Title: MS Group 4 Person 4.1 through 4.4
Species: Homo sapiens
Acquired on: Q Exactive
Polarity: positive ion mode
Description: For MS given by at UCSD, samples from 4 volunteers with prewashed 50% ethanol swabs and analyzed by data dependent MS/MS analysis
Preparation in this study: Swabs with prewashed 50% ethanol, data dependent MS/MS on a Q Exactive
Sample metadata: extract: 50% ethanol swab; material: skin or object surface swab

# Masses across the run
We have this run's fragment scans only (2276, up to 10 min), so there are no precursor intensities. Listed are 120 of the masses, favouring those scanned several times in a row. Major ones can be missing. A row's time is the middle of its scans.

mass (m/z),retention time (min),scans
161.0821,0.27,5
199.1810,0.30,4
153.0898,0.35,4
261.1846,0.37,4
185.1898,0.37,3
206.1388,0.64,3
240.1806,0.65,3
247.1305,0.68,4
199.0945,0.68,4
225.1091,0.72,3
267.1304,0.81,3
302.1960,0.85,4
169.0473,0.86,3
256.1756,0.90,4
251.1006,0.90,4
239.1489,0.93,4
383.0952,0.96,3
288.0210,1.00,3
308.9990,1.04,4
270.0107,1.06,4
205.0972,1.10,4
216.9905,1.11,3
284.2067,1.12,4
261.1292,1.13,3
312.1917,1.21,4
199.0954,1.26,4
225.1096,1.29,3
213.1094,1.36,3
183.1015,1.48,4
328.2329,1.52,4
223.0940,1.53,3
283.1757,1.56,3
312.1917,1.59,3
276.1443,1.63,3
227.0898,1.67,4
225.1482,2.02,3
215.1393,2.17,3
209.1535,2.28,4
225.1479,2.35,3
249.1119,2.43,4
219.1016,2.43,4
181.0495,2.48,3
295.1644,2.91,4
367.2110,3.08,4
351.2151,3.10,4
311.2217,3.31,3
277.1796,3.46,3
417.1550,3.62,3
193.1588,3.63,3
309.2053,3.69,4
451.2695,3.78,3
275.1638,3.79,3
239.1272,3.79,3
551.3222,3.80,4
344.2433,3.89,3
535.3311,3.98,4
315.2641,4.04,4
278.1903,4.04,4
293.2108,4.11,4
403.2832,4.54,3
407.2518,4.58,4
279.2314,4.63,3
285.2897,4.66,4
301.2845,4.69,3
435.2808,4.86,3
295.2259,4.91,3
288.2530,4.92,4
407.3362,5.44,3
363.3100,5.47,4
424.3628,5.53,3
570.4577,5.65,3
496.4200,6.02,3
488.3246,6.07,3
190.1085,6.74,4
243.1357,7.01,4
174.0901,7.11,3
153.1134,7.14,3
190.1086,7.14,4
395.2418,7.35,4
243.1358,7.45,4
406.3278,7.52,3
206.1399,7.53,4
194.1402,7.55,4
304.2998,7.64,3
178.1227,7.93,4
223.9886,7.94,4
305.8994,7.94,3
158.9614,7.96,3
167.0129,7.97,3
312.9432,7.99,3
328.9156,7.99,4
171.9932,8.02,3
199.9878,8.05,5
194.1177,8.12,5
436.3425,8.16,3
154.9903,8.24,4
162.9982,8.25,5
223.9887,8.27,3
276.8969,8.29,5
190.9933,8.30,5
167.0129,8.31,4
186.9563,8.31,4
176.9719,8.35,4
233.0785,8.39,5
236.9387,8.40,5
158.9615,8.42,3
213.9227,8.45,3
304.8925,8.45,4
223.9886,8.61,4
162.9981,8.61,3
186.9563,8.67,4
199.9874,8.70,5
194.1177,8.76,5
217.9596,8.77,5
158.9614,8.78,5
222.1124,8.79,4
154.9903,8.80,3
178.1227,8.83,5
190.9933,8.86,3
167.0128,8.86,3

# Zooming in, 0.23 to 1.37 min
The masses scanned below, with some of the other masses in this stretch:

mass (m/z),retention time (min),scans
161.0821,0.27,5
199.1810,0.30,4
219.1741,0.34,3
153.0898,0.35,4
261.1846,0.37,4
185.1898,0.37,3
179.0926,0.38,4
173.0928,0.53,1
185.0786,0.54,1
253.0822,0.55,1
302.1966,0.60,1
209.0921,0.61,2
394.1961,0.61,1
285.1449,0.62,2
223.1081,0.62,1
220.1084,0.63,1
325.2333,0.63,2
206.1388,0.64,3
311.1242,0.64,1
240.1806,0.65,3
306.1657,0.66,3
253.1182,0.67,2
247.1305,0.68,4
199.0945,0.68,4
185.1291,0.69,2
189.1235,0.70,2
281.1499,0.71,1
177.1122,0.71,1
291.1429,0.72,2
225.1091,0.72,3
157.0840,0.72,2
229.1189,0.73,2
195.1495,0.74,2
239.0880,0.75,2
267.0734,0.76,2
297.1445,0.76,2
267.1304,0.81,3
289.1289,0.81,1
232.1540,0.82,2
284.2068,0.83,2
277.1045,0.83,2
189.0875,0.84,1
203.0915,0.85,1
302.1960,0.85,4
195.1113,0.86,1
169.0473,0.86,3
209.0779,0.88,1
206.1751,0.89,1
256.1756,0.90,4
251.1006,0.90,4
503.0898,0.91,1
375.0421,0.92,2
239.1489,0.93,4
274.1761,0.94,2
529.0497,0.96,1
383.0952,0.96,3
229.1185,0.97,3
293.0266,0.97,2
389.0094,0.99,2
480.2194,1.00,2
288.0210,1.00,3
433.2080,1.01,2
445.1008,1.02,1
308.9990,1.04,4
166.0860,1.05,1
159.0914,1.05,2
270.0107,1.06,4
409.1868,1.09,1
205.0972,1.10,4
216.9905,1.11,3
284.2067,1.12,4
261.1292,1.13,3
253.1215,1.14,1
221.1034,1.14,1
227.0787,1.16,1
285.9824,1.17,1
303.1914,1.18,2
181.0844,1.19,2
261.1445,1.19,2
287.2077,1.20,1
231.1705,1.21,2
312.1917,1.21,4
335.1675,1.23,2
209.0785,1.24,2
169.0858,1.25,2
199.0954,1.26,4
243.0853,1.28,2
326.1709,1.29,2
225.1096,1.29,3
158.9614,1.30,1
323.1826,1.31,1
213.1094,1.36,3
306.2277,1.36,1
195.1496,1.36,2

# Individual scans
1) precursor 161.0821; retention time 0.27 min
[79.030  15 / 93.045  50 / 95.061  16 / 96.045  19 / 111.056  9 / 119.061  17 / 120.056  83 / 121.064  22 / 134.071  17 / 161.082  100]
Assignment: Composition C8H9N4+; not identified further. Confidence 0.97.
Annotated peaks: 161.082 C8H9N4+ precursor | 134.071 C7H8N3+ (loss of HCN) | 121.064 C6H7N3+• | 120.056 C6H6N3+ (loss of C2H3N) | 119.061 C7H7N2+ (loss of CH2N2) | 95.061 C5H7N2+ (loss of C3H2N2) | 93.045 C5H5N2+ (loss of C3H4N2) | 79.030 C4H3N2+ (loss of C4H6N2)

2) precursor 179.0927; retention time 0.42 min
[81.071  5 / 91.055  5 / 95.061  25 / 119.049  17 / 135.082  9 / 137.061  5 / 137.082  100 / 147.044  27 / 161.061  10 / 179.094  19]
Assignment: Best ion formula, uncertain: C8H11N4O+. This scan alone may not settle the call. Confidence 0.78.
Annotated peaks: 179.094 C8H11N4O+ precursor | 137.082 C6H9N4+ (loss of C2H2O) | 95.061 C5H7N2+ (loss of C3H4N2O) | 81.071 C6H9+ (loss of C2H2N4O)

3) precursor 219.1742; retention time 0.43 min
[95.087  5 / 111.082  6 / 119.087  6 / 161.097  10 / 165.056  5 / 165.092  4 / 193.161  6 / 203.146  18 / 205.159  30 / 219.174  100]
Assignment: Best ion formula, uncertain: C15H23O+.

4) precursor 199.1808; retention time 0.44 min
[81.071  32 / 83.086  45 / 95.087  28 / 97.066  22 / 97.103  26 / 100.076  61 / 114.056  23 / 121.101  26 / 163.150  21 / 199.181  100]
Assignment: Best ion formula, uncertain: C11H23N2O+. The call may need more than this one scan.

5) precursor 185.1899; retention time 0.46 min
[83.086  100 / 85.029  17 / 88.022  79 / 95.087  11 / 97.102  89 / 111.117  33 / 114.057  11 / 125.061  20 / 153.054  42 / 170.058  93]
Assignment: Ion C12H25O+, likely [M+H]+ of C12H24O; structure open. Much of the strong signal is not assigned to this ion.

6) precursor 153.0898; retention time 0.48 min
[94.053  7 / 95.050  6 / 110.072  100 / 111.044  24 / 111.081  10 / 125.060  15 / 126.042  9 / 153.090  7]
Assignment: Ion C9H13O2+, likely [M+H]+ of C9H12O2; structure open.

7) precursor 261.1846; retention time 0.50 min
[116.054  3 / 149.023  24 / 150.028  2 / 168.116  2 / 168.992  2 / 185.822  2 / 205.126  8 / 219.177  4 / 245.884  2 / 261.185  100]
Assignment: Best ion formula, uncertain: C17H25O2+. The call may need more than this one scan.

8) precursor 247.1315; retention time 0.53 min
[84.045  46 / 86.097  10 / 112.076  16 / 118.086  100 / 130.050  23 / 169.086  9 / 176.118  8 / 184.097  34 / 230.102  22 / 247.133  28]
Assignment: By mass alone: 112.076 C6H10NO+, 86.097 C5H12N+, 84.045 C4H6NO+. Commonly read as 84.045 (glutamate or glutamine fragment), though other structures fit.

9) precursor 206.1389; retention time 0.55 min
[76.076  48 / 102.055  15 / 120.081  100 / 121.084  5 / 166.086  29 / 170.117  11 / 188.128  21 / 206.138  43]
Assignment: Likely Dexpanthenol, CC(C)(CO)C(O)C(=O)NCCCO (C9H19NO4, [M+H]+). Confidence 0.74.
Structure candidates for C9H19NO4 [M+H]+, most likely first: Dexpanthenol, CC(C)(CO)C(O)C(=O)NCCCO (0.74) | something else (0.26)
Annotated peaks: 206.138 C9H20NO4+ precursor | 188.128 C9H18NO3+ (loss of H2O) | 170.117 C9H16NO2+ (loss of 2 H2O) | 120.081 C8H10N+ | 102.055 C4H8NO2+ from *C(=O)NCCCO | 76.076 C3H10NO+

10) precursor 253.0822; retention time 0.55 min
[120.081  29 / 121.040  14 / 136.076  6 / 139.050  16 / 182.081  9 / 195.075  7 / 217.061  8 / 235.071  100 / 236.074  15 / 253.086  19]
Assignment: Ion C11H13N2O5+, likely [M+H]+ of C11H12N2O5; structure open. Confidence 0.93. Likely class: Pyridines and derivatives.
Structure candidates for C11H12N2O5 [M+H]+, most likely first: O=C(O)CCCC(=O)Nc1ncccc1C(=O)O (in silico) (0.15) | something else (0.85)
Annotated peaks: 235.071 C11H11N2O4+ (loss of H2O) | 217.061 C11H9N2O3+ (loss of 2 H2O) | 182.081 C9H12NO3+ (loss of C2HNO2) | 139.050 C6H7N2O2+ | 136.076 C8H10NO+ | 121.040 C6H5N2O+ | 120.081 C8H10N+

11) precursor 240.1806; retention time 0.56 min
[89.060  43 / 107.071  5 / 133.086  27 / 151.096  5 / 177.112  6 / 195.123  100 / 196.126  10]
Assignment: Likely 3,6,9,12-Tetraoxatetradecan-1-ol, CCOCCOCCOCCOCCO (C10H22O5, [M+NH4]+). Confidence 0.73. Likely class: Organooxygen compounds.
Structure candidates for C10H22O5 [M+NH4]+, most likely first: 3,6,9,12-Tetraoxatetradecan-1-ol, CCOCCOCCOCCOCCO (0.73) | something else (0.27)
Annotated peaks: 195.123 C8H19O5+ (loss of C2H7N) | 177.112 C8H17O4+ | 151.096 C6H15O4+ from *OCCOCCOCCO | 107.071 C4H11O3+ from *OCCOCCO | 89.060 C4H9O2+

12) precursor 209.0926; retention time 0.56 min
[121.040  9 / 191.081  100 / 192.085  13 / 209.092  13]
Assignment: Best ion formula, uncertain: C10H13N2O3+. Confidence 0.56.
Annotated peaks: 209.092 C10H13N2O3+ precursor | 191.081 C10H11N2O2+ (loss of H2O) | 121.040 C6H5N2O+ (loss of C4H8O2)

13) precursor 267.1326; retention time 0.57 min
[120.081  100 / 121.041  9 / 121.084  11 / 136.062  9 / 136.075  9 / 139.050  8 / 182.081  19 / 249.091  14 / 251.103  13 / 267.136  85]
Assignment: By mass alone: 139.050 C6H7N2O2+, 136.062 C5H6N5+, 120.081 C8H10N+. Commonly read as 120.081 (phenylalanine immonium), though other structures fit.

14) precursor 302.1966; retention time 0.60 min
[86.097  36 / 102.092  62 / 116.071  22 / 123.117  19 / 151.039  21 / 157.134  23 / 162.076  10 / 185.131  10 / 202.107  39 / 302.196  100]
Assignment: Best ion formula, uncertain: C15H28NO5+. Confidence 0.66.
Structure candidates for C15H27NO5 [M+H]+, most likely first: CC1(C)CC(O)CC(C)(C)N1CCOC(=O)CCC(=O)O (0.41) | CC1(C)CC(OC(=O)CCC(=O)O)CC(C)(C)N1CCO (0.08) | something else (0.51)
Annotated peaks: 302.196 C15H28NO5+ precursor | 202.107 C9H16NO4+ | 162.076 C6H12NO4+ | 151.039 C8H7O3+ | 123.117 C9H15+ | 116.071 C5H10NO2+ | 102.092 C5H12NO+ | 86.097 C5H12N+

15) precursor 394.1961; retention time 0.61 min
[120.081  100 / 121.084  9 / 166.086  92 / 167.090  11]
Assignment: Ion C19H28N3O6+, likely [M+H]+ of C19H27N3O6; structure open. Confidence 0.99.
Annotated peaks: 166.086 C9H12NO2+ | 120.081 C8H10N+

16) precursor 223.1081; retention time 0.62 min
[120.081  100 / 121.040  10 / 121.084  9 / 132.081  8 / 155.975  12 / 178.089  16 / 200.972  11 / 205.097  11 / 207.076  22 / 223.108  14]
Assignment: Composition C11H15N2O3+; not identified further. May be an in-source fragment. Confidence 0.97.
Annotated peaks: 223.108 C11H15N2O3+ precursor | 207.076 C10H11N2O3+ (loss of CH4) | 205.097 C11H13N2O2+ (loss of H2O) | 132.081 C9H10N+ (loss of C2H5NO3) | 121.040 C6H5N2O+ | 120.081 C8H10N+

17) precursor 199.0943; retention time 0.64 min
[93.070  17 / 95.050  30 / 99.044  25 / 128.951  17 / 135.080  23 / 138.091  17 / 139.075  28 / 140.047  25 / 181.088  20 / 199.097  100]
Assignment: Unassigned.

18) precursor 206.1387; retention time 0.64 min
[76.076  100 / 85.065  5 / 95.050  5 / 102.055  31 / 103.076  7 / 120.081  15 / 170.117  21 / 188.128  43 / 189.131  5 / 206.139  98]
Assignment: [M+H]+, C9H19NO4, CC(C)(CO)C(O)C(=O)NCCCO, Dexpanthenol [level 2]. Belongs to Lipids and lipid-like molecules / Fatty Acyls.
Annotated peaks: 206.139 C9H20NO4+ precursor | 188.128 C9H18NO3+ (loss of H2O) | 170.117 C9H16NO2+ (loss of 2 H2O) | 103.076 C5H11O2+ from *C(O)C(C)(C)CO | 102.055 C4H8NO2+ from *C(=O)NCCCO | 95.050 C6H7O+ | 85.065 C5H9O+ | 76.076 C3H10NO+

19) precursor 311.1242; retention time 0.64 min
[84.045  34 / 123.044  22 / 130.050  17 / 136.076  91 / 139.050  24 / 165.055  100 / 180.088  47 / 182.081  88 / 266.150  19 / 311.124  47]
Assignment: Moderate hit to Glutamyltyrosine, NC(CCC(=O)NC(Cc1ccc(O)cc1)C(=O)O)C(=O)O; C14H18N2O6 as [M+H]+. The formula is firmer than the structure. The isomer alpha-Glutamyl-Tyrosine (NC(CCC(=O)O)C(=O)NC(Cc1ccc(O)cc1)C(=O)O) fits about as well. Compound class: Organic acids and derivatives > Carboxylic acids and derivatives.
Annotated peaks: 311.124 C14H19N2O6+ precursor | 182.081 C9H12NO3+ | 165.055 C9H9O3+ | 136.076 C8H10NO+ | 130.050 C5H8NO3+ | 123.044 C7H7O2+ | 84.045 C4H6NO+

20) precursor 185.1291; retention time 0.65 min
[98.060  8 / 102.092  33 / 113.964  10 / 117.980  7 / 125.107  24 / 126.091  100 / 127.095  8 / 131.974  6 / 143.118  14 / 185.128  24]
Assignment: Ion C9H17N2O2+, likely [M+H]+ of C9H16N2O2; structure open. Confidence 0.80.
Structure candidates for C9H16N2O2 [M+H]+, most likely first: N-[3-(2-oxopyrrolidin-1-yl)propyl]acetamide, CC(=O)NCCCN1CCCC1=O (0.47) | something else (0.53)
Annotated peaks: 185.128 C9H17N2O2+ precursor | 143.118 C7H15N2O+ (loss of C2H2O) | 126.091 C7H12NO+ (loss of C2H5NO) | 125.107 C7H13N2+ (loss of C2H4O2) | 102.092 C5H12NO+ (loss of C4H5NO) | 98.060 C5H8NO+ (loss of C4H9NO)

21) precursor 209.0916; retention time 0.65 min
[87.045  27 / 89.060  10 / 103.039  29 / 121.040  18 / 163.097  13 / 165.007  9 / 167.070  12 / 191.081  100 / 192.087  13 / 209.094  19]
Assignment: Composition C10H13N2O3+; not identified further. Confidence 0.99.
Structure candidates for C10H12N2O3 [M+H]+, most likely first: 2-(butanoylamino)pyridine-3-carboxylic acid, CCCC(=O)Nc1ncccc1C(=O)O (0.04) | Kynurenine, Nc1ccccc1C(=O)CC(N)C(=O)O (0.04) | O=C(C=Cc1c[nH]cn1)OCC=CCO (in silico) (0.03) | something else (0.89)
Annotated peaks: 209.094 C10H13N2O3+ precursor | 191.081 C10H11N2O2+ (loss of H2O) | 167.070 C9H11O3+ (loss of CH2N2) | 121.040 C6H5N2O+ (loss of C4H8O2) | 103.039 C4H7O3+ | 89.060 C4H9O2+ | 87.045 C4H7O2+

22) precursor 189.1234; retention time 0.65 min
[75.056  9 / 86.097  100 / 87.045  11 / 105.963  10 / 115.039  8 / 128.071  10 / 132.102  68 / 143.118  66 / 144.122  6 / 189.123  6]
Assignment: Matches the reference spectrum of Gly-Leu. Formula C8H16N2O3, ion [M+H]+, structure CC(C)CC(NC(=O)CN)C(=O)O. Isomers are not excluded. (Organic acids and derivatives / Carboxylic acids and derivatives).
Annotated peaks: 189.123 C8H17N2O3+ precursor | 143.118 C7H15N2O+ (loss of CH2O2) | 132.102 C6H14NO2+ (loss of C2H3NO) | 115.039 C5H7O3+ (loss of C3H10N2) | 87.045 C4H7O2+ | 86.097 C5H12N+ | 75.056 C2H7N2O+

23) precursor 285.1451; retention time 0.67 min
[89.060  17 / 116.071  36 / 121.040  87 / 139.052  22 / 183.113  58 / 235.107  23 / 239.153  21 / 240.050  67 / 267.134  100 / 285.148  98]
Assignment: Neutral losses: H2O to 267.134. By mass alone: 116.071 C5H10NO2+, 89.060 C4H9O2+. Commonly read as 89.060 (polyethylene glycol unit), though other structures fit.

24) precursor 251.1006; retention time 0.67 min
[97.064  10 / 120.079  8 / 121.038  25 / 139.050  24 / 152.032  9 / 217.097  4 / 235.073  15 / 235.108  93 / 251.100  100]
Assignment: Composition C10H16N2NaO4+; not identified further. This ion alone may not settle the call.

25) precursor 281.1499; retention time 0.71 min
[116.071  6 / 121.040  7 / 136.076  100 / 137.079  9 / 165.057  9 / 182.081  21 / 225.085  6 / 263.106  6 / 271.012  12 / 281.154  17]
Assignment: Ion C14H21N2O4+, likely [M+H]+ of C14H20N2O4; structure open. Confidence 0.96. Likely class: Carboxylic acids and derivatives.
Annotated peaks: 182.081 C9H12NO3+ (loss of C5H9NO) | 136.076 C8H10NO+ | 121.040 C6H5N2O+ | 116.071 C5H10NO2+

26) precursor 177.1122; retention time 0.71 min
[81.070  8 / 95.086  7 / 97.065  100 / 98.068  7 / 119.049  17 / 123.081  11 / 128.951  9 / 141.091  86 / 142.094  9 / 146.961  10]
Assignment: Ion C8H17O4+, likely [M+H]+ of C8H16O4; structure open. Confidence 0.96.
Structure candidates for C8H16O4 [M+H]+, most likely first: CC(O)C1(O)CCC(O)OC1C (in silico) (0.18) | 2,3-Dihydropyrenophorolic acid, CC(O)CCC(O)CCC(=O)O (0.04) | something else (0.78)
Annotated peaks: 141.091 C8H13O2+ (loss of 2 H2O) | 123.081 C8H11O+ (loss of 3 H2O) | 97.065 C6H9O+ | 95.086 C7H11+ | 81.070 C6H9+

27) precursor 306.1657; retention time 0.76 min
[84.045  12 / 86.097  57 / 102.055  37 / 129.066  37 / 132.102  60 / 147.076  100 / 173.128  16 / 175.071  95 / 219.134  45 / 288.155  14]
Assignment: Ion C12H24N3O6+, likely [M+H]+ of C12H23N3O6; structure open. Confidence 0.98. Likely class: Polypeptides.
Structure candidates for C12H23N3O6 [M+H]+, most likely first: Ser-Ser-Leu, CC(C)CC(NC(=O)C(CO)NC(=O)C(N)CO)C(=O)O (0.49) | Ser-Ser-Ile, CCC(C)C(NC(=O)C(CO)NC(=O)C(N)CO)C(=O)O (0.10) | something else (0.41)
Annotated peaks: 288.155 C12H22N3O5+ (loss of H2O) | 219.134 C9H19N2O4+ (loss of C3H5NO2) | 175.071 C6H11N2O4+ | 173.128 C8H17N2O2+ | 147.076 C5H11N2O3+ | 132.102 C6H14NO2+ | 129.066 C5H9N2O2+ | 102.055 C4H8NO2+ | 86.097 C5H12N+ | 84.045 C4H6NO+

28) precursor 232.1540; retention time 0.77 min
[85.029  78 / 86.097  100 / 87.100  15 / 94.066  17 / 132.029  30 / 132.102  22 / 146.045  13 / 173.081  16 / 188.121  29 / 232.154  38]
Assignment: Lipid: CAR 4:0 (C11H21NO4, [M+H]+).
Annotated peaks: 232.154 C11H22NO4+ precursor | 173.081 C8H13O4+ (loss of C3H9N) | 146.045 C5H8NO4+ (loss of C6H14) | 132.102 C6H14NO2+ | 132.029 C4H6NO4+ | 94.066 C6H8N+ | 86.097 C5H12N+ | 85.029 C4H5O2+

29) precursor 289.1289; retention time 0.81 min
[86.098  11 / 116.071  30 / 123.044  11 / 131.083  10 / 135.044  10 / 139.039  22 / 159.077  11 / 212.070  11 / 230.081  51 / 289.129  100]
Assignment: Composition C14H17N4O3+; not identified further. Confidence 0.93.
Annotated peaks: 289.129 C14H17N4O3+ precursor | 230.081 C13H12NO3+ (loss of CH5N3) | 212.070 C13H10NO2+ (loss of CH7N3O) | 159.077 C6H11N2O3+ | 139.039 C7H7O3+ | 135.044 C8H7O2+ | 123.044 C7H7O2+ | 116.071 C5H10NO2+

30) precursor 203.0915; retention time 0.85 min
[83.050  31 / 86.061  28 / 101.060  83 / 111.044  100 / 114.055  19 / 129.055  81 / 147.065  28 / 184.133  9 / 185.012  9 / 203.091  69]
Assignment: Composition C9H15O5+; not identified further. Confidence 1.00.
Structure candidates, most likely first: 6-(2,3-dihydroxypropoxy)-6-oxohexanoic acid, O=C(O)CCCCC(=O)OCC(O)CO as [M+H-H2O]+ (0.09) | 6-(oxiran-2-ylmethoxy)-6-oxohexanoic acid, O=C(O)CCCCC(=O)OCC1CO1 as [M+H]+ (0.03) | O=C1CCCCC(=O)OCC(O)CO1 as [M+H]+ (in silico) (0.03) | something else (0.85)
Annotated peaks: 203.091 C9H15O5+ precursor | 147.065 C6H11O4+ (loss of C3H4O) | 129.055 C6H9O3+ (loss of C3H6O2) | 111.044 C6H7O2+ (loss of C3H8O3) | 101.060 C5H9O2+ | 83.050 C5H7O+

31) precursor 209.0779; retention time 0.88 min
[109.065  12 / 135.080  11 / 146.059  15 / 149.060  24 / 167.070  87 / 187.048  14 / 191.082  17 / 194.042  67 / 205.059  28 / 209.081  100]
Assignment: Best ion formula, uncertain: C11H13O4+.

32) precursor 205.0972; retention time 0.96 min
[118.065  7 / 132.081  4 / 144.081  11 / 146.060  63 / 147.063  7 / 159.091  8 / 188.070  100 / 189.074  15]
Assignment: Putatively Tryptophan (C11H12N2O2, [M+H]+): NC(Cc1c[nH]c2ccccc12)C(=O)O Ambiguous: O=C(O)CNCc1c[nH]c2ccccc12 fits too. Belongs to Organoheterocyclic compounds / Indoles and derivatives.
Annotated peaks: 188.070 C11H10NO2+ (loss of NH3) | 159.091 C10H11N2+ (loss of CH2O2) | 146.060 C9H8NO+ (loss of C2H5NO) | 144.081 C10H10N+ (loss of CH3NO2) | 132.081 C9H10N+ (loss of C2H3NO2) | 118.065 C8H8N+ (loss of C3H5NO2)

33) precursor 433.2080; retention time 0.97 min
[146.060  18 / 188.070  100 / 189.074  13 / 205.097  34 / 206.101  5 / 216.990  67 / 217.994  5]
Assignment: Ion C21H29N4O6+, likely [M+H]+ of C21H28N4O6; structure open. Confidence 0.94.
Annotated peaks: 205.097 C11H13N2O2+ | 188.070 C11H10NO2+ | 146.060 C9H8NO+

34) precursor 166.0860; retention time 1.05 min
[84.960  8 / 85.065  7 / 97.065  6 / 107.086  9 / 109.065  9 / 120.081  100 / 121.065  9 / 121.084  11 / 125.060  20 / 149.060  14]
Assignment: Composition C9H12NO2+; not identified further. May be an in-source fragment. Confidence 1.00.
Annotated peaks: 149.060 C9H9O2+ (loss of NH3) | 125.060 C7H9O2+ (loss of C2H3N) | 121.065 C8H9O+ (loss of CH3NO) | 120.081 C8H10N+ (loss of CH2O2) | 109.065 C7H9O+ (loss of C2H3NO) | 107.086 C8H11+ (loss of CHNO2) | 97.065 C6H9O+ (loss of C3H3NO) | 85.065 C5H9O+ (loss of C4H3NO)

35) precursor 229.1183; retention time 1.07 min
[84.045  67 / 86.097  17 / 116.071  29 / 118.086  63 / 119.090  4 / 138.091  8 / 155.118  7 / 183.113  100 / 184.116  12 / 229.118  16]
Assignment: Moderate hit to Pyroglutamylvaline, CC(C)C(NC(=O)C1CCC(=O)N1)C(=O)O; C10H16N2O4 as [M+H]+. The formula is firmer than the structure. Compound class: Organic acids and derivatives / Carboxylic acids and derivatives.
Annotated peaks: 229.118 C10H17N2O4+ precursor | 183.113 C9H15N2O2+ (loss of CH2O2) | 155.118 C8H15N2O+ (loss of C2H2O3) | 138.091 C8H12NO+ (loss of C2H5NO3) | 118.086 C5H12NO2+ | 116.071 C5H10NO2+ | 86.097 C5H12N+ | 84.045 C4H6NO+

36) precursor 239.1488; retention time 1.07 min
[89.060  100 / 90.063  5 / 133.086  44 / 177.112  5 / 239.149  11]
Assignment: Composition C10H23O6+; not identified further. Confidence 1.00. Likely class: Organooxygen compounds.
Annotated peaks: 239.149 C10H23O6+ precursor | 177.112 C8H17O4+ (loss of C2H6O2) | 133.086 C6H13O3+ | 89.060 C4H9O2+

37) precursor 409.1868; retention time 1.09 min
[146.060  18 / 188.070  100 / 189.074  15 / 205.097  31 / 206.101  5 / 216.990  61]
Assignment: Appears at about the same time as scan 32, and together they fit one molecule, C11H12N2O2, as [M+H]+ there and [2M+H]+ here. The ion is then C22H25N4O4+.
Annotated peaks: 205.097 C11H13N2O2+ | 188.070 C11H10NO2+ | 146.060 C9H8NO+

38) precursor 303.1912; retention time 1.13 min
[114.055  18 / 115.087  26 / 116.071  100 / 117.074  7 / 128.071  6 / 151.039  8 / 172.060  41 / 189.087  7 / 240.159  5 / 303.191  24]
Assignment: Ion C14H27N2O5+, likely [M+H]+ of C14H26N2O5; structure open. Confidence 0.96. Likely class: Carboxylic acids and derivatives.
Structure candidates for C14H26N2O5 [M+H]+, most likely first: 9-[[(1S)-4-amino-1-carboxybutyl]amino]-9-oxononanoic acid, NCCCC(NC(=O)CCCCCCCC(=O)O)C(=O)O (0.29) | something else (0.71)
Annotated peaks: 303.191 C14H27N2O5+ precursor | 240.159 C13H22NO3+ (loss of CH5NO2) | 189.087 C7H13N2O4+ | 172.060 C7H10NO4+ | 151.039 C8H7O3+ | 128.071 C6H10NO2+ | 116.071 C5H10NO2+ | 115.087 C5H11N2O+ | 114.055 C5H8NO2+

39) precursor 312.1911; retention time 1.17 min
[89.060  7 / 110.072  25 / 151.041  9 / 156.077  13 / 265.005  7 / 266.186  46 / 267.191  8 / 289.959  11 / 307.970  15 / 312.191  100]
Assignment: Ion C15H26N3O4+, likely [M+H]+ of C15H25N3O4; structure open. Confidence 0.90. Likely class: Carboxylic acids and derivatives.
Annotated peaks: 312.191 C15H26N3O4+ precursor | 266.186 C14H24N3O2+ (loss of CH2O2) | 156.077 C6H10N3O2+ | 110.072 C5H8N3+

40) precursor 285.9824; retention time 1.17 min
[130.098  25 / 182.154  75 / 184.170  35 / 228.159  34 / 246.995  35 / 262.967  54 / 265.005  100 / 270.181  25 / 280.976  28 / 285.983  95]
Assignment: No annotation.

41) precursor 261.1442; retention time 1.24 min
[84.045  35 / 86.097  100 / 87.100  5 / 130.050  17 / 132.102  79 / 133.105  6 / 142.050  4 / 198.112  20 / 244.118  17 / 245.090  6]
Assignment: C11H20N2O5, seen as [M+H]+. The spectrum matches gamma-Glutamylleucine, O=C(CCC(N)C(=O)O)NC(CC(C)C)C(=O)O (MSI level 2). Isomers are not excluded. Compound class: Carboxylic acids and derivatives.
Annotated peaks: 244.118 C11H18NO5+ (loss of NH3) | 198.112 C10H16NO3+ (loss of CH5NO2) | 142.050 C6H8NO3+ | 132.102 C6H14NO2+ | 130.050 C5H8NO3+ | 86.097 C5H12N+ | 84.045 C4H6NO+

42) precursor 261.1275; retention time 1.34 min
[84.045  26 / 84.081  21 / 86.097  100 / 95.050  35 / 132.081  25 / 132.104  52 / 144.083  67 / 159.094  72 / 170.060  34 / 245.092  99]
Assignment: By mass alone: 95.050 C6H7O+, 86.097 C5H12N+, 84.081 C5H10N+, 84.045 C4H6NO+. Commonly read as 86.097 (leucine or isoleucine immonium), 84.081 (lysine or pipecolate immonium), 84.045 (glutamate or glutamine fragment), though other structures fit.

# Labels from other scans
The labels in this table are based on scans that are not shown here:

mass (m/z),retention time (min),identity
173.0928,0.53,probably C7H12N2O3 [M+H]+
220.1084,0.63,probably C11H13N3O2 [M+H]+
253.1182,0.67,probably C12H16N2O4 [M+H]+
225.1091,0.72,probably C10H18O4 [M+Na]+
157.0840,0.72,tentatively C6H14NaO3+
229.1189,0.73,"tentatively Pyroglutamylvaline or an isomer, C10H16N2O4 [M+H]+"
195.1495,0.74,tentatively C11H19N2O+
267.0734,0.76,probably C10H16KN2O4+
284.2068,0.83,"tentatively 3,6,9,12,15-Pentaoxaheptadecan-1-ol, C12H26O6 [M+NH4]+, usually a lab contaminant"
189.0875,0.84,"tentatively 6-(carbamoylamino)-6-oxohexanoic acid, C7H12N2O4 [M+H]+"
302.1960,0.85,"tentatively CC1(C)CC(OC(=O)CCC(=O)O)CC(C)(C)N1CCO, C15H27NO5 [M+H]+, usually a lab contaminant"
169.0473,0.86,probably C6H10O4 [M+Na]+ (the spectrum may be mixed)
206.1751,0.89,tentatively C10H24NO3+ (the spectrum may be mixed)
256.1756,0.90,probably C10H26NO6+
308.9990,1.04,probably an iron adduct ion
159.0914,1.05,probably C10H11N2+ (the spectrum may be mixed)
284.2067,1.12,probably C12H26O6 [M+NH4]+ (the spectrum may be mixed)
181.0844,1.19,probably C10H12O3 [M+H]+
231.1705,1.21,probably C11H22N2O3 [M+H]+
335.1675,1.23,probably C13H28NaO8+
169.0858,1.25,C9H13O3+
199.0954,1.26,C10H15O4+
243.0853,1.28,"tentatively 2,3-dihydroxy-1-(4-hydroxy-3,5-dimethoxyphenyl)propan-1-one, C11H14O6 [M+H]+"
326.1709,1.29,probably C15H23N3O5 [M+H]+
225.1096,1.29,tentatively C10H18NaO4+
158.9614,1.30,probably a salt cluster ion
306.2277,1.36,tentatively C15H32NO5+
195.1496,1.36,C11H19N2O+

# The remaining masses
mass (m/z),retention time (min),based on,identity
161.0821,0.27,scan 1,C8H9N4+
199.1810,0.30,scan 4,tentatively C11H23N2O+
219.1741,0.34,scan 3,tentatively C15H23O+
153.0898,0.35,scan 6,probably C9H12O2 [M+H]+
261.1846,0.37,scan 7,tentatively C17H25O2+
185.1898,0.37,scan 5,probably C12H24O [M+H]+ (the spectrum may be mixed)
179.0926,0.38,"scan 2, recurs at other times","tentatively C8H11N4O+ (perhaps background, or a peak's tail)"
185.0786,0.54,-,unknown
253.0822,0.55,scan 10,probably C11H12N2O5 [M+H]+
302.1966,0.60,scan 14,tentatively C15H28NO5+
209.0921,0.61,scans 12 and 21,tentatively C10H13N2O3+
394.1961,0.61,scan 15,probably C19H27N3O6 [M+H]+
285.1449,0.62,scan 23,unknown
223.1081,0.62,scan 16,C11H15N2O3+
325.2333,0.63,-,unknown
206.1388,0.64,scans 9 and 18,"likely Dexpanthenol, C9H19NO4 [M+H]+"
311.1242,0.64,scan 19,"tentatively Glutamyltyrosine or an isomer, C14H18N2O6 [M+H]+"
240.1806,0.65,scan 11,"likely 3,6,9,12-Tetraoxatetradecan-1-ol, C10H22O5 [M+NH4]+, usually a lab contaminant"
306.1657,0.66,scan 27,probably C12H23N3O6 [M+H]+
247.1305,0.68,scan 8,unknown
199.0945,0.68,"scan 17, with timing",probably [M+Na]+ of the molecule that gives 177.1122 (C8H16O4)
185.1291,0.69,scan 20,probably C9H16N2O2 [M+H]+
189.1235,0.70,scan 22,"putatively Gly-Leu or an isomer, C8H16N2O3 [M+H]+"
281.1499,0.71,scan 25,probably C14H20N2O4 [M+H]+
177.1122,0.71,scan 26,probably C8H16O4 [M+H]+
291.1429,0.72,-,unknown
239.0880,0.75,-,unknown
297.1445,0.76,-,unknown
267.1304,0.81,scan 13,unknown
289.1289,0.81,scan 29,C14H17N4O3+
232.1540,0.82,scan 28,"CAR 4:0, C11H21NO4 [M+H]+"
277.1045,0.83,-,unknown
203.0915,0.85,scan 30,C9H15O5+
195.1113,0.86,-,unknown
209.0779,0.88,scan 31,tentatively C11H13O4+
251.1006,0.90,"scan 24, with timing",probably [M+Na]+ of the molecule that gives 229.1185 (tentatively Pyroglutamylvaline or an isomer)
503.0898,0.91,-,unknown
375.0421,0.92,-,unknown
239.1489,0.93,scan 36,C10H23O6+
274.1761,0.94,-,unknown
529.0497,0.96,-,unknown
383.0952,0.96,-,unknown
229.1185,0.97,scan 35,"tentatively Pyroglutamylvaline or an isomer, C10H16N2O4 [M+H]+"
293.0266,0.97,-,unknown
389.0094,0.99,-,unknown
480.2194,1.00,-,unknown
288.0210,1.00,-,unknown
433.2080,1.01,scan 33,probably C21H28N4O6 [M+H]+
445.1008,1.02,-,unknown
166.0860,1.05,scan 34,C9H12NO2+
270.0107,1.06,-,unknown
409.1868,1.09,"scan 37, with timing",probably [2M+H]+ of the molecule that gives 205.0972 (putatively Tryptophan or an isomer)
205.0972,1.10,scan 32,"putatively Tryptophan or an isomer, C11H12N2O2 [M+H]+"
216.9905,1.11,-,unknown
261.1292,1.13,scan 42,unknown
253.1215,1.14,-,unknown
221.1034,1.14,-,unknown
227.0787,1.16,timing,probably [M+Na]+ of the molecule that gives 205.0972 (putatively Tryptophan or an isomer)
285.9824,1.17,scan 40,unknown
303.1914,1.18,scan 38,probably C14H26N2O5 [M+H]+
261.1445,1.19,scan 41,"putatively gamma-Glutamylleucine or an isomer, C11H20N2O5 [M+H]+"
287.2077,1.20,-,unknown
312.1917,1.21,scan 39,probably C15H25N3O4 [M+H]+
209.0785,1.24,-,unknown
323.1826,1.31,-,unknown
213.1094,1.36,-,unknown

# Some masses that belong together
- At 0.71 min, 2 masses probably come from one molecule, C8H16O4: 177.1122 [M+H]+ and 199.0945 [M+Na]+.
- At 0.97 min, 2 masses probably come from one molecule, tentatively Pyroglutamylvaline or an isomer (C10H16N2O4): 229.1185 [M+H]+ and 251.1006 [M+Na]+.
- At 1.10 min, 3 masses probably come from one molecule, putatively Tryptophan or an isomer (C11H12N2O2): 205.0972 [M+H]+, 227.0787 [M+Na]+ and 409.1868 [2M+H]+.